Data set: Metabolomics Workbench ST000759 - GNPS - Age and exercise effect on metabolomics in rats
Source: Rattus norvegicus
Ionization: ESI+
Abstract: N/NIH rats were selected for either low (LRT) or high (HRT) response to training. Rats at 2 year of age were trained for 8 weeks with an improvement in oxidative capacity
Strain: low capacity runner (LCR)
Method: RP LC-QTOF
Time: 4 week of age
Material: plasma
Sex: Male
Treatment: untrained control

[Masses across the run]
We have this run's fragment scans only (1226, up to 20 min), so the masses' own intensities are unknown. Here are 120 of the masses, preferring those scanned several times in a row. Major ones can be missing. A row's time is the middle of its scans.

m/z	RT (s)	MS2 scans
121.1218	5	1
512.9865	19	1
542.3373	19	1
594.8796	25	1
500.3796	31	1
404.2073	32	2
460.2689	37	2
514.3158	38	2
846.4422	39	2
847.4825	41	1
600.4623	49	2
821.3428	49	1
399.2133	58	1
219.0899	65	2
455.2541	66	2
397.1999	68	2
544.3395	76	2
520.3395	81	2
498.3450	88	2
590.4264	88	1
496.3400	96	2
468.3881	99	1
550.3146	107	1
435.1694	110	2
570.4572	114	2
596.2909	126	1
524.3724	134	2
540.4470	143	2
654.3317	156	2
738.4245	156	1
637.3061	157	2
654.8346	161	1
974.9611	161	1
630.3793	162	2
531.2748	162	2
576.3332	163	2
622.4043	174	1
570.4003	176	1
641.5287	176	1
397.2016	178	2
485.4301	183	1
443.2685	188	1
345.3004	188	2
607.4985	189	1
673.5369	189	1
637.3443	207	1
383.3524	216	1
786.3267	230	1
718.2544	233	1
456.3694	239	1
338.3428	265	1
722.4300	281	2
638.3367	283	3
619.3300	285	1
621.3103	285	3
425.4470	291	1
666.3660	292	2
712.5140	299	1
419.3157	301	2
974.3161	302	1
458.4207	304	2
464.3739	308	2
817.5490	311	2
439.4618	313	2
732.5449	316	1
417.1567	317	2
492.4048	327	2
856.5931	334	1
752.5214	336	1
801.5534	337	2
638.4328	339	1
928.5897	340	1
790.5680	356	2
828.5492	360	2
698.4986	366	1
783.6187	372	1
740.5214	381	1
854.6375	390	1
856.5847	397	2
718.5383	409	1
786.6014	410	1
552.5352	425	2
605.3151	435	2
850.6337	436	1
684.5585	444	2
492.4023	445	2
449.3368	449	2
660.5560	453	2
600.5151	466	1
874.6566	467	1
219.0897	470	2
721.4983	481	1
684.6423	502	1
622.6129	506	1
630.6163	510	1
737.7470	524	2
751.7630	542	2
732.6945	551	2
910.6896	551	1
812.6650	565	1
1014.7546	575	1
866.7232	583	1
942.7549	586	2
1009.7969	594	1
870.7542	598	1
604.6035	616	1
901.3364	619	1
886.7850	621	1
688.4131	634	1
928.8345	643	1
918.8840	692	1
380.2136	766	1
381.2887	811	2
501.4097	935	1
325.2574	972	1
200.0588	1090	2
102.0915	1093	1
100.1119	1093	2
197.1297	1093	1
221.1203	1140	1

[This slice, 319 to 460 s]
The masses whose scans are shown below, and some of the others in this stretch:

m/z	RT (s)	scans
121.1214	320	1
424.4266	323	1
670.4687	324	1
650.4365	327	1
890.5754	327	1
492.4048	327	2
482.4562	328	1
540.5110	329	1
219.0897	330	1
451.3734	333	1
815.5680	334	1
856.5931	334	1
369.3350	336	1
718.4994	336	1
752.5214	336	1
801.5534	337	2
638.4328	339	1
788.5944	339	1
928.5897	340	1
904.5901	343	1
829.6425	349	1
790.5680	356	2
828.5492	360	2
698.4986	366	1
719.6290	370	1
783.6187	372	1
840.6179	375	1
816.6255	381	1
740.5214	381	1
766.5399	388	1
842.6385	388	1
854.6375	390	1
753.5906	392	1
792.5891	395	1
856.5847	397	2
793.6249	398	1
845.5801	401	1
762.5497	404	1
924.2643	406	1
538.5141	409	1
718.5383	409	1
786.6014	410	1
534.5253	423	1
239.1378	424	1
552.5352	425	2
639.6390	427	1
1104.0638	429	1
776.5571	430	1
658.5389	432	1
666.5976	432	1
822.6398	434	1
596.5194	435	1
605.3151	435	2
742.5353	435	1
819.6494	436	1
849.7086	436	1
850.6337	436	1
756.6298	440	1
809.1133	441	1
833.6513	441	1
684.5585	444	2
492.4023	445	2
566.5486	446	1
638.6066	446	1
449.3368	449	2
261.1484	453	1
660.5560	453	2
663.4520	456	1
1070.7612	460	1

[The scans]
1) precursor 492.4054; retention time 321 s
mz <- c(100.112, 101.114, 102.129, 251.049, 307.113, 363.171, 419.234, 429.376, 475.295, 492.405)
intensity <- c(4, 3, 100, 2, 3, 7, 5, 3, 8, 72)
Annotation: Tentative composition C30H54NO4+. This spectrum alone may not be enough to confirm it. Estimated probability 0.66.

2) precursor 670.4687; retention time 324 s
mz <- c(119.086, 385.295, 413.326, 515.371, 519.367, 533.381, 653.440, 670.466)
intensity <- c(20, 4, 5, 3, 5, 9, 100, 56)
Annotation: C40H64NO7+; most likely C40H60O7 as [M+NH4]+. No structure assigned. Estimated probability 0.79.
Peak assignments:
- 119.086 C9H11+
- 413.326 C24H45O5+
- 519.367 C31H51O6+ (C9H13NO lost)
- 533.381 C32H53O6+ (C8H11NO lost)
- 653.440 C40H61O7+ (NH3 lost)
- 670.466 C40H64NO7+ precursor

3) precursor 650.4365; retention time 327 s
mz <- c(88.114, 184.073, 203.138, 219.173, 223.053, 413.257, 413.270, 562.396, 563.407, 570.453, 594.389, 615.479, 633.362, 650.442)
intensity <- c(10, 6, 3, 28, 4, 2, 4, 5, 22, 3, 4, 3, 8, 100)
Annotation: Fragments with one fitting formula: 88.114 C5H14N+.

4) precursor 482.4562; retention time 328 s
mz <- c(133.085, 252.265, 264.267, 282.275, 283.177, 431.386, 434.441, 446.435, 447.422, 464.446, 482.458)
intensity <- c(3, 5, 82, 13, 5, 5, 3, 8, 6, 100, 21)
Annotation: Tentatively the lipid Cer 30:1;O2 (C30H59NO3, [M+H]+). Estimated probability 0.64.
Peak assignments:
- 446.435 C30H56NO+ (2 H2O lost)
- 447.422 C30H55O2+ (H2O + NH3 lost)
- 464.446 C30H58NO2+ (H2O lost)
- 482.458 C30H60NO3+ precursor

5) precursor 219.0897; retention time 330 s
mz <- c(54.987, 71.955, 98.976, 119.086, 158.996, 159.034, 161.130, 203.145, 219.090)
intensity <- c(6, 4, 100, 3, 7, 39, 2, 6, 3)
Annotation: Reads as metal adduct ion. Estimated probability 0.71.

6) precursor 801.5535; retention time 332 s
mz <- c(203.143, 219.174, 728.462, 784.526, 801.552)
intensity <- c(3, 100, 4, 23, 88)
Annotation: [M+NH4]+ of C48H69N3O6; best candidate, uncertain: Irganox 3114, CC(C)(C)c1cc(Cn2c(=O)n(Cc3cc(C(C)(C)C)c(O)c(C(C)(C)C)c3)c(=O)n(Cc3cc(C(C)(C)C)c(O)c(C(C)(C)C)c3)c2=O)cc(C(C)(C)C)c1O. Estimated probability 0.65. Class: Benzene and substituted derivatives.
Structure candidates for C48H69N3O6 [M+NH4]+, most likely first:
- Irganox 3114, CC(C)(C)c1cc(Cn2c(=O)n(Cc3cc(C(C)(C)C)c(O)c(C(C)(C)C)c3)c(=O)n(Cc3cc(C(C)(C)C)c(O)c(C(C)(C)C)c3)c2=O)cc(C(C)(C)C)c1O: 0.65
- something else: 0.35
Peak assignments:
- 219.174 C15H23O+
- 784.526 C48H70N3O6+ (NH3 lost)
- 801.552 C48H73N4O6+ precursor

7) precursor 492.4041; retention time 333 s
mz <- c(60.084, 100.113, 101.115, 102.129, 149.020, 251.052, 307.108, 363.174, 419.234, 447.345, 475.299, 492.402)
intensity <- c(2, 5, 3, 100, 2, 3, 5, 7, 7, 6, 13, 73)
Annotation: Candidate ion formulas, none certain: C30H54NO4+ 0.56. Top candidate: [M+H]+ of C30H53NO4. Under C30H54NO4+: fragment formulas: 447.345 C28H47O4+, 102.129 C6H16N+, 100.113 C6H14N+.

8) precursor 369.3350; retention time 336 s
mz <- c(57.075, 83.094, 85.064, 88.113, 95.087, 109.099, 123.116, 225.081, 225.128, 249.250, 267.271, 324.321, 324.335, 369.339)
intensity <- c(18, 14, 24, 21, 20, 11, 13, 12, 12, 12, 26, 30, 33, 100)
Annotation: Fragments with one fitting formula: 95.087 C7H11+, 88.113 C5H14N+.

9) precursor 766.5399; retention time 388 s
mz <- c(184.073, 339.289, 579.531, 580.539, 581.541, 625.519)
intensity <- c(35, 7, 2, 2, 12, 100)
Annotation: Composition C43H77NO8P+; not identified further.

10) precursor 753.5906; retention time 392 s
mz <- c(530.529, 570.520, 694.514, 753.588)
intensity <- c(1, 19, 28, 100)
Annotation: Probably SM 36:1;O2, C41H83N2O6P, as [M+Na]+. Estimated probability 0.80.
Peak assignments:
- 694.514 C38H74NNaO6P+ (C3H9N lost)
- 753.588 C41H83N2NaO6P+ precursor

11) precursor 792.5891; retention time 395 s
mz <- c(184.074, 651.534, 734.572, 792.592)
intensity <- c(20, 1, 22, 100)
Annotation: Tentative composition C46H83NO7P+.

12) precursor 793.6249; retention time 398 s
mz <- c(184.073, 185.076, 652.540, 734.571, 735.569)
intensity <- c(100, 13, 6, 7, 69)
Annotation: Tentatively the lipid SM 41:5;O2 (C46H85N2O6P, [M+H]+). Estimated probability 0.65.
Peak assignments:
- 184.073 C5H15NO4P+
- 735.569 C44H80O6P+ (C2H6N2 lost)

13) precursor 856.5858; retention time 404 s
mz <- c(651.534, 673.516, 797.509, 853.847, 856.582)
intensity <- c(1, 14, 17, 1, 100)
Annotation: C48H84NNaO8P+; most likely C48H84NO8P as [M+Na]+. No structure assigned. Estimated probability 0.88. Class: Glycerophospholipids.
Peak assignments:
- 797.509 C45H75NaO8P+ (C3H9N lost)
- 856.582 C48H84NNaO8P+ precursor

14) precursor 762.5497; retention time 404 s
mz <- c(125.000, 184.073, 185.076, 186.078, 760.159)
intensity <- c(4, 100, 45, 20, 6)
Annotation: Tentative composition C44H77NO7P+. Estimated probability 0.78. Class: Glycerophospholipids.
Peak assignments:
- 125.000 C2H6O4P+
- 184.073 C5H15NO4P+

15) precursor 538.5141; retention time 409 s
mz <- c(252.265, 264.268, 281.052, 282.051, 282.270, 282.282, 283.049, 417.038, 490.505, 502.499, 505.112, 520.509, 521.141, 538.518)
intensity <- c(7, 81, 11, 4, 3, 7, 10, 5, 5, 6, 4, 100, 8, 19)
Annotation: Tentatively the lipid Cer 34:1;O2 (C34H67NO3, [M+H]+). This scan alone may not settle the call. Estimated probability 0.62.
Peak assignments:
- 264.268 C18H34N+
- 282.282 C18H36NO+
- 502.499 C34H64NO+ (2 H2O lost)
- 520.509 C34H66NO2+ (H2O lost)
- 538.518 C34H68NO3+ precursor

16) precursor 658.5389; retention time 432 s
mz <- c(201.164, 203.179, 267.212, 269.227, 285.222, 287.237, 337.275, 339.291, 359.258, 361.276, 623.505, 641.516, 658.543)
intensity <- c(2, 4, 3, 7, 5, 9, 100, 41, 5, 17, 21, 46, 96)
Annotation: Fragments are those of a diacylglycerol. Mass fits DG 38:6, C41H68O5, as [M+NH4]+.
Peak assignments:
- 203.179 C15H23+
- 269.227 C20H29+
- 285.222 C20H29O+
- 287.237 C20H31O+
- 337.275 C21H37O3+
- 339.291 C21H39O3+
- 359.258 C23H35O3+
- 361.276 C23H37O3+
- 623.505 C41H67O4+ (H2O + NH3 lost)
- 641.516 C41H69O5+ (NH3 lost)
- 658.543 C41H72NO5+ precursor

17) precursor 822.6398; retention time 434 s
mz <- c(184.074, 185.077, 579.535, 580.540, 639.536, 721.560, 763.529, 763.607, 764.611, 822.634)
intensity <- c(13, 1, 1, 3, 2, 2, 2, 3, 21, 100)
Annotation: [M+H]+ of PC O-40:5, C48H88NO7P (rule-based lipid annotation).
Peak assignments:
- 184.074 C5H15NO4P+
- 721.560 C43H78O6P+ (C5H11NO lost)
- 763.607 C46H84O6P+ (C2H5NO lost)
- 822.634 C48H89NO7P+ precursor

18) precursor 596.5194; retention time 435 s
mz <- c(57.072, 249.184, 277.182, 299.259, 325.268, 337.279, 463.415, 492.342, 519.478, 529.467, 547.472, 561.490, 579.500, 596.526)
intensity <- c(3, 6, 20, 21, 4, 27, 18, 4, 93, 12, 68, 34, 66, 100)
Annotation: C36H70NO5+; most likely C36H66O5 as [M+NH4]+. No structure assigned. Estimated probability 0.98. Class: Glycerolipids.
Peak assignments:
- 249.184 C16H25O2+
- 277.182 C17H25O3+
- 299.259 C18H35O3+
- 463.415 C30H55O3+ (C6H15NO2 lost)
- 519.478 C34H63O3+ (C2H7NO2 lost)
- 529.467 C35H61O3+
- 547.472 C35H63O4+
- 561.490 C36H65O4+ (H2O + NH3 lost)
- 579.500 C36H67O5+ (NH3 lost)
- 596.526 C36H70NO5+ precursor

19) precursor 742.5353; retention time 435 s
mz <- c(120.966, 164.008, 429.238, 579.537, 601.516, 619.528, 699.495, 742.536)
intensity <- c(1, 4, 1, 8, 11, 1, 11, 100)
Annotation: Tentatively the lipid PE 34:0 (C39H78NO8P, [M+Na]+). Estimated probability 0.66.
Peak assignments:
- 164.008 C2H8NNaO4P+
- 429.238 C20H39NaO6P+
- 601.516 C37H70NaO4+ (C2H8NO4P lost)
- 619.528 C37H72NaO5+ (C2H6NO3P lost)
- 699.495 C37H73NaO8P+ (C2H5N lost)
- 742.536 C39H78NNaO8P+ precursor

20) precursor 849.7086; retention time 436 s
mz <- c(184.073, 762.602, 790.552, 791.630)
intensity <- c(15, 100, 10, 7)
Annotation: Composition C47H98N2O8P+; not identified further. Estimated probability 0.96.
Peak assignments:
- 184.073 C5H15NO4P+
- 762.602 C42H85NO8P+ (C5H13N lost)
- 791.630 C43H88N2O8P+ (C4H10 lost)

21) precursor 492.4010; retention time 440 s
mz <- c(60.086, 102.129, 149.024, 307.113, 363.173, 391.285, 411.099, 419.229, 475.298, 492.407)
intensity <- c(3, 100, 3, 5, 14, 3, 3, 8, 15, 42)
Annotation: Fragments with one fitting formula: 102.129 C6H16N+. Candidate ion formulas, none certain: C30H54NO4+ 0.12.

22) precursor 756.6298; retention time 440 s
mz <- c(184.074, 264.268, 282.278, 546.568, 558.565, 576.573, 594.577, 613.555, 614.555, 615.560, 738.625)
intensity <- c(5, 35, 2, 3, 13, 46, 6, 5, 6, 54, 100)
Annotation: Tentative: HexCer 18:1;O2/20:0 (C44H85NO8, [M+H]+). Belongs to hexosylceramide.
Peak assignments:
- 264.268 C18H34N+
- 282.278 C18H36NO+
- 558.565 C38H72NO+ (C6H14O7 lost)
- 615.560 C37H75O6+ (C7H11NO2 lost)
- 738.625 C44H84NO7+ (H2O lost)

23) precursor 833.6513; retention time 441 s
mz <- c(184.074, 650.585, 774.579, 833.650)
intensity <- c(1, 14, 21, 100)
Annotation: [M+Na]+ of SM 42:3;O2, C47H91N2O6P. Estimated probability 1.00.
Peak assignments:
- 774.579 C44H82NNaO6P+ (C3H9N lost)
- 833.650 C47H91N2NaO6P+ precursor

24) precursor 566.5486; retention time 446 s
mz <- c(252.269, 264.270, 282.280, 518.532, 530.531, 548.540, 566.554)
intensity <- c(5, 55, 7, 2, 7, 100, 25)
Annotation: ceramide; Cer 18:1;O2/18:0; C36H71NO3; [M+H]+. Double-bond positions are not determined.
Peak assignments:
- 252.269 C17H34N+
- 264.270 C18H34N+
- 282.280 C18H36NO+
- 530.531 C36H68NO+ (2 H2O lost)
- 548.540 C36H70NO2+ (H2O lost)
- 566.554 C36H72NO3+ precursor

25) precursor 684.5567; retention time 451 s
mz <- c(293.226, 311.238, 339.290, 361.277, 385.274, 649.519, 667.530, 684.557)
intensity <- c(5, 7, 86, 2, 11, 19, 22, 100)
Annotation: The fragments point to diacylglycerol: DG 18:1_22:6, C43H70O5, [M+NH4]+. Chain lengths come from the fragments; sn-positions and double-bond positions are open.
Peak assignments:
- 293.226 C22H29+
- 311.238 C22H31O+
- 339.290 C21H39O3+
- 385.274 C25H37O3+
- 649.519 C43H69O4+ (H2O + NH3 lost)
- 667.530 C43H71O5+ (NH3 lost)
- 684.557 C43H74NO5+ precursor

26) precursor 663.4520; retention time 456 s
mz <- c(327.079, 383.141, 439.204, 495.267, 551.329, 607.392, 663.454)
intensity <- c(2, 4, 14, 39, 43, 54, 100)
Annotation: C42H63O4P, seen as [M+H]+. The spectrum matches Tris(2,4-di-tert-butylphenyl)phosphate, CC(C)(C)c1ccc(OP(=O)(Oc2ccc(C(C)(C)C)cc2C(C)(C)C)Oc2ccc(C(C)(C)C)cc2C(C)(C)C)c(C(C)(C)C)c1 (MSI level 2). Class: Organic acids and derivatives > Organic phosphoric acids and derivatives.
Peak assignments:
- 383.141 C22H24O4P+
- 439.204 C26H32O4P+
- 495.267 C30H40O4P+ (C12H24 lost)
- 551.329 C34H48O4P+ (C8H16 lost)
- 607.392 C38H56O4P+ (C4H8 lost)
- 663.454 C42H64O4P+ precursor

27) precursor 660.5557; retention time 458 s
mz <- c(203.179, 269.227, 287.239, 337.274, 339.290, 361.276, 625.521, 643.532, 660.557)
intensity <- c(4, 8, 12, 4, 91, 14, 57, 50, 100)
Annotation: [M+NH4]+ of DG 18:1_20:4, C41H70O5 (rule-based lipid annotation). Chain lengths come from the fragments; sn-positions and double-bond positions are open.
Peak assignments:
- 203.179 C15H23+
- 269.227 C20H29+
- 287.239 C20H31O+
- 337.274 C21H37O3+
- 339.290 C21H39O3+
- 361.276 C23H37O3+
- 625.521 C41H69O4+ (H2O + NH3 lost)
- 643.532 C41H71O5+ (NH3 lost)
- 660.557 C41H74NO5+ precursor

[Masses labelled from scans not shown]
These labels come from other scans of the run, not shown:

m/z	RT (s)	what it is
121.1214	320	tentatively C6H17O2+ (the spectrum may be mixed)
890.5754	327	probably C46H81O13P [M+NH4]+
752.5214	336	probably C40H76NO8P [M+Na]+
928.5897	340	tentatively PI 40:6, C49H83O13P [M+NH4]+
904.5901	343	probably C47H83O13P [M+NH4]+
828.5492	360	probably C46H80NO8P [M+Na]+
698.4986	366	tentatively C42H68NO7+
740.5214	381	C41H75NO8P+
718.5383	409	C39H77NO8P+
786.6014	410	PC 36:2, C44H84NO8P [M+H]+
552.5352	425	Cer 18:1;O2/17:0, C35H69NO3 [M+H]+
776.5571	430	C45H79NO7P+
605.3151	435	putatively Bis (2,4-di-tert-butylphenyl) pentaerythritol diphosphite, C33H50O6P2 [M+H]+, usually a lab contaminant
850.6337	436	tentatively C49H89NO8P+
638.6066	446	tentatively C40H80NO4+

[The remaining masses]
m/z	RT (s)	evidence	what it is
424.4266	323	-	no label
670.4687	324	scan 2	probably C40H60O7 [M+NH4]+
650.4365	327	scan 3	no label
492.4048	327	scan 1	tentatively C30H54NO4+
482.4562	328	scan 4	tentatively Cer 30:1;O2, C30H59NO3 [M+H]+
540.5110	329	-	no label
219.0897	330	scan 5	probably a metal adduct ion
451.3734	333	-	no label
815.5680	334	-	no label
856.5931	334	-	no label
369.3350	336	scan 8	no label
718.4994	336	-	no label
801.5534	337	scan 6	tentatively Irganox 3114, C48H69N3O6 [M+NH4]+, usually a lab contaminant
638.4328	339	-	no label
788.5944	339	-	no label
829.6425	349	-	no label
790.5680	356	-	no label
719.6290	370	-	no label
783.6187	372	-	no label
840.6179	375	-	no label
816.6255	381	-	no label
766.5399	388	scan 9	probably C43H77NO8P+
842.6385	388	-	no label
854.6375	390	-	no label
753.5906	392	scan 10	likely SM 36:1;O2, C41H83N2O6P [M+Na]+
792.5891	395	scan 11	tentatively C46H83NO7P+
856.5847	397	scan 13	probably C48H84NO8P [M+Na]+
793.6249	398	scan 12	tentatively SM 41:5;O2, C46H85N2O6P [M+H]+
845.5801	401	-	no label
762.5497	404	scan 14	tentatively C44H77NO7P+
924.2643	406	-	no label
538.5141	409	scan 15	tentatively Cer 34:1;O2, C34H67NO3 [M+H]+
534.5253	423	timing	probably [M+H-H2O]+ of the molecule that gives 552.5352 (Cer 18:1;O2/17:0)
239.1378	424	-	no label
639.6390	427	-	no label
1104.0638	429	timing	probably [2M+H]+ of the molecule that gives 552.5352 (Cer 18:1;O2/17:0)
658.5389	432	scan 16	DG 38:6, C41H68O5 [M+NH4]+
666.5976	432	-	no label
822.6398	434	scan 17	PC O-40:5, C48H88NO7P [M+H]+
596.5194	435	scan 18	probably C36H66O5 [M+NH4]+
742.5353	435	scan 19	tentatively PE 34:0, C39H78NO8P [M+Na]+
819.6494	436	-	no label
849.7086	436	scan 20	C47H98N2O8P+
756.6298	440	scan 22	tentatively HexCer 18:1;O2/20:0 or an isomer, C44H85NO8 [M+H]+
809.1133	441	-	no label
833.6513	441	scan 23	SM 42:3;O2, C47H91N2O6P [M+Na]+
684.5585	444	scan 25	DG 18:1_22:6, C43H70O5 [M+NH4]+
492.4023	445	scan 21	no label
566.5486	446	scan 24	Cer 18:1;O2/18:0, C36H71NO3 [M+H]+
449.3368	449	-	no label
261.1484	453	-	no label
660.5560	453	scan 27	DG 18:1_20:4, C41H70O5 [M+NH4]+
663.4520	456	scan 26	putatively Tris(2,4-di-tert-butylphenyl)phosphate, C42H63O4P [M+H]+, usually a lab contaminant
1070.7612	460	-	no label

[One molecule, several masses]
- At 425 s, 3 masses probably come from one molecule, Cer 18:1;O2/17:0 (C35H69NO3): 552.5352 [M+H]+, 534.5253 [M+H-H2O]+ and 1104.0638 [2M+H]+.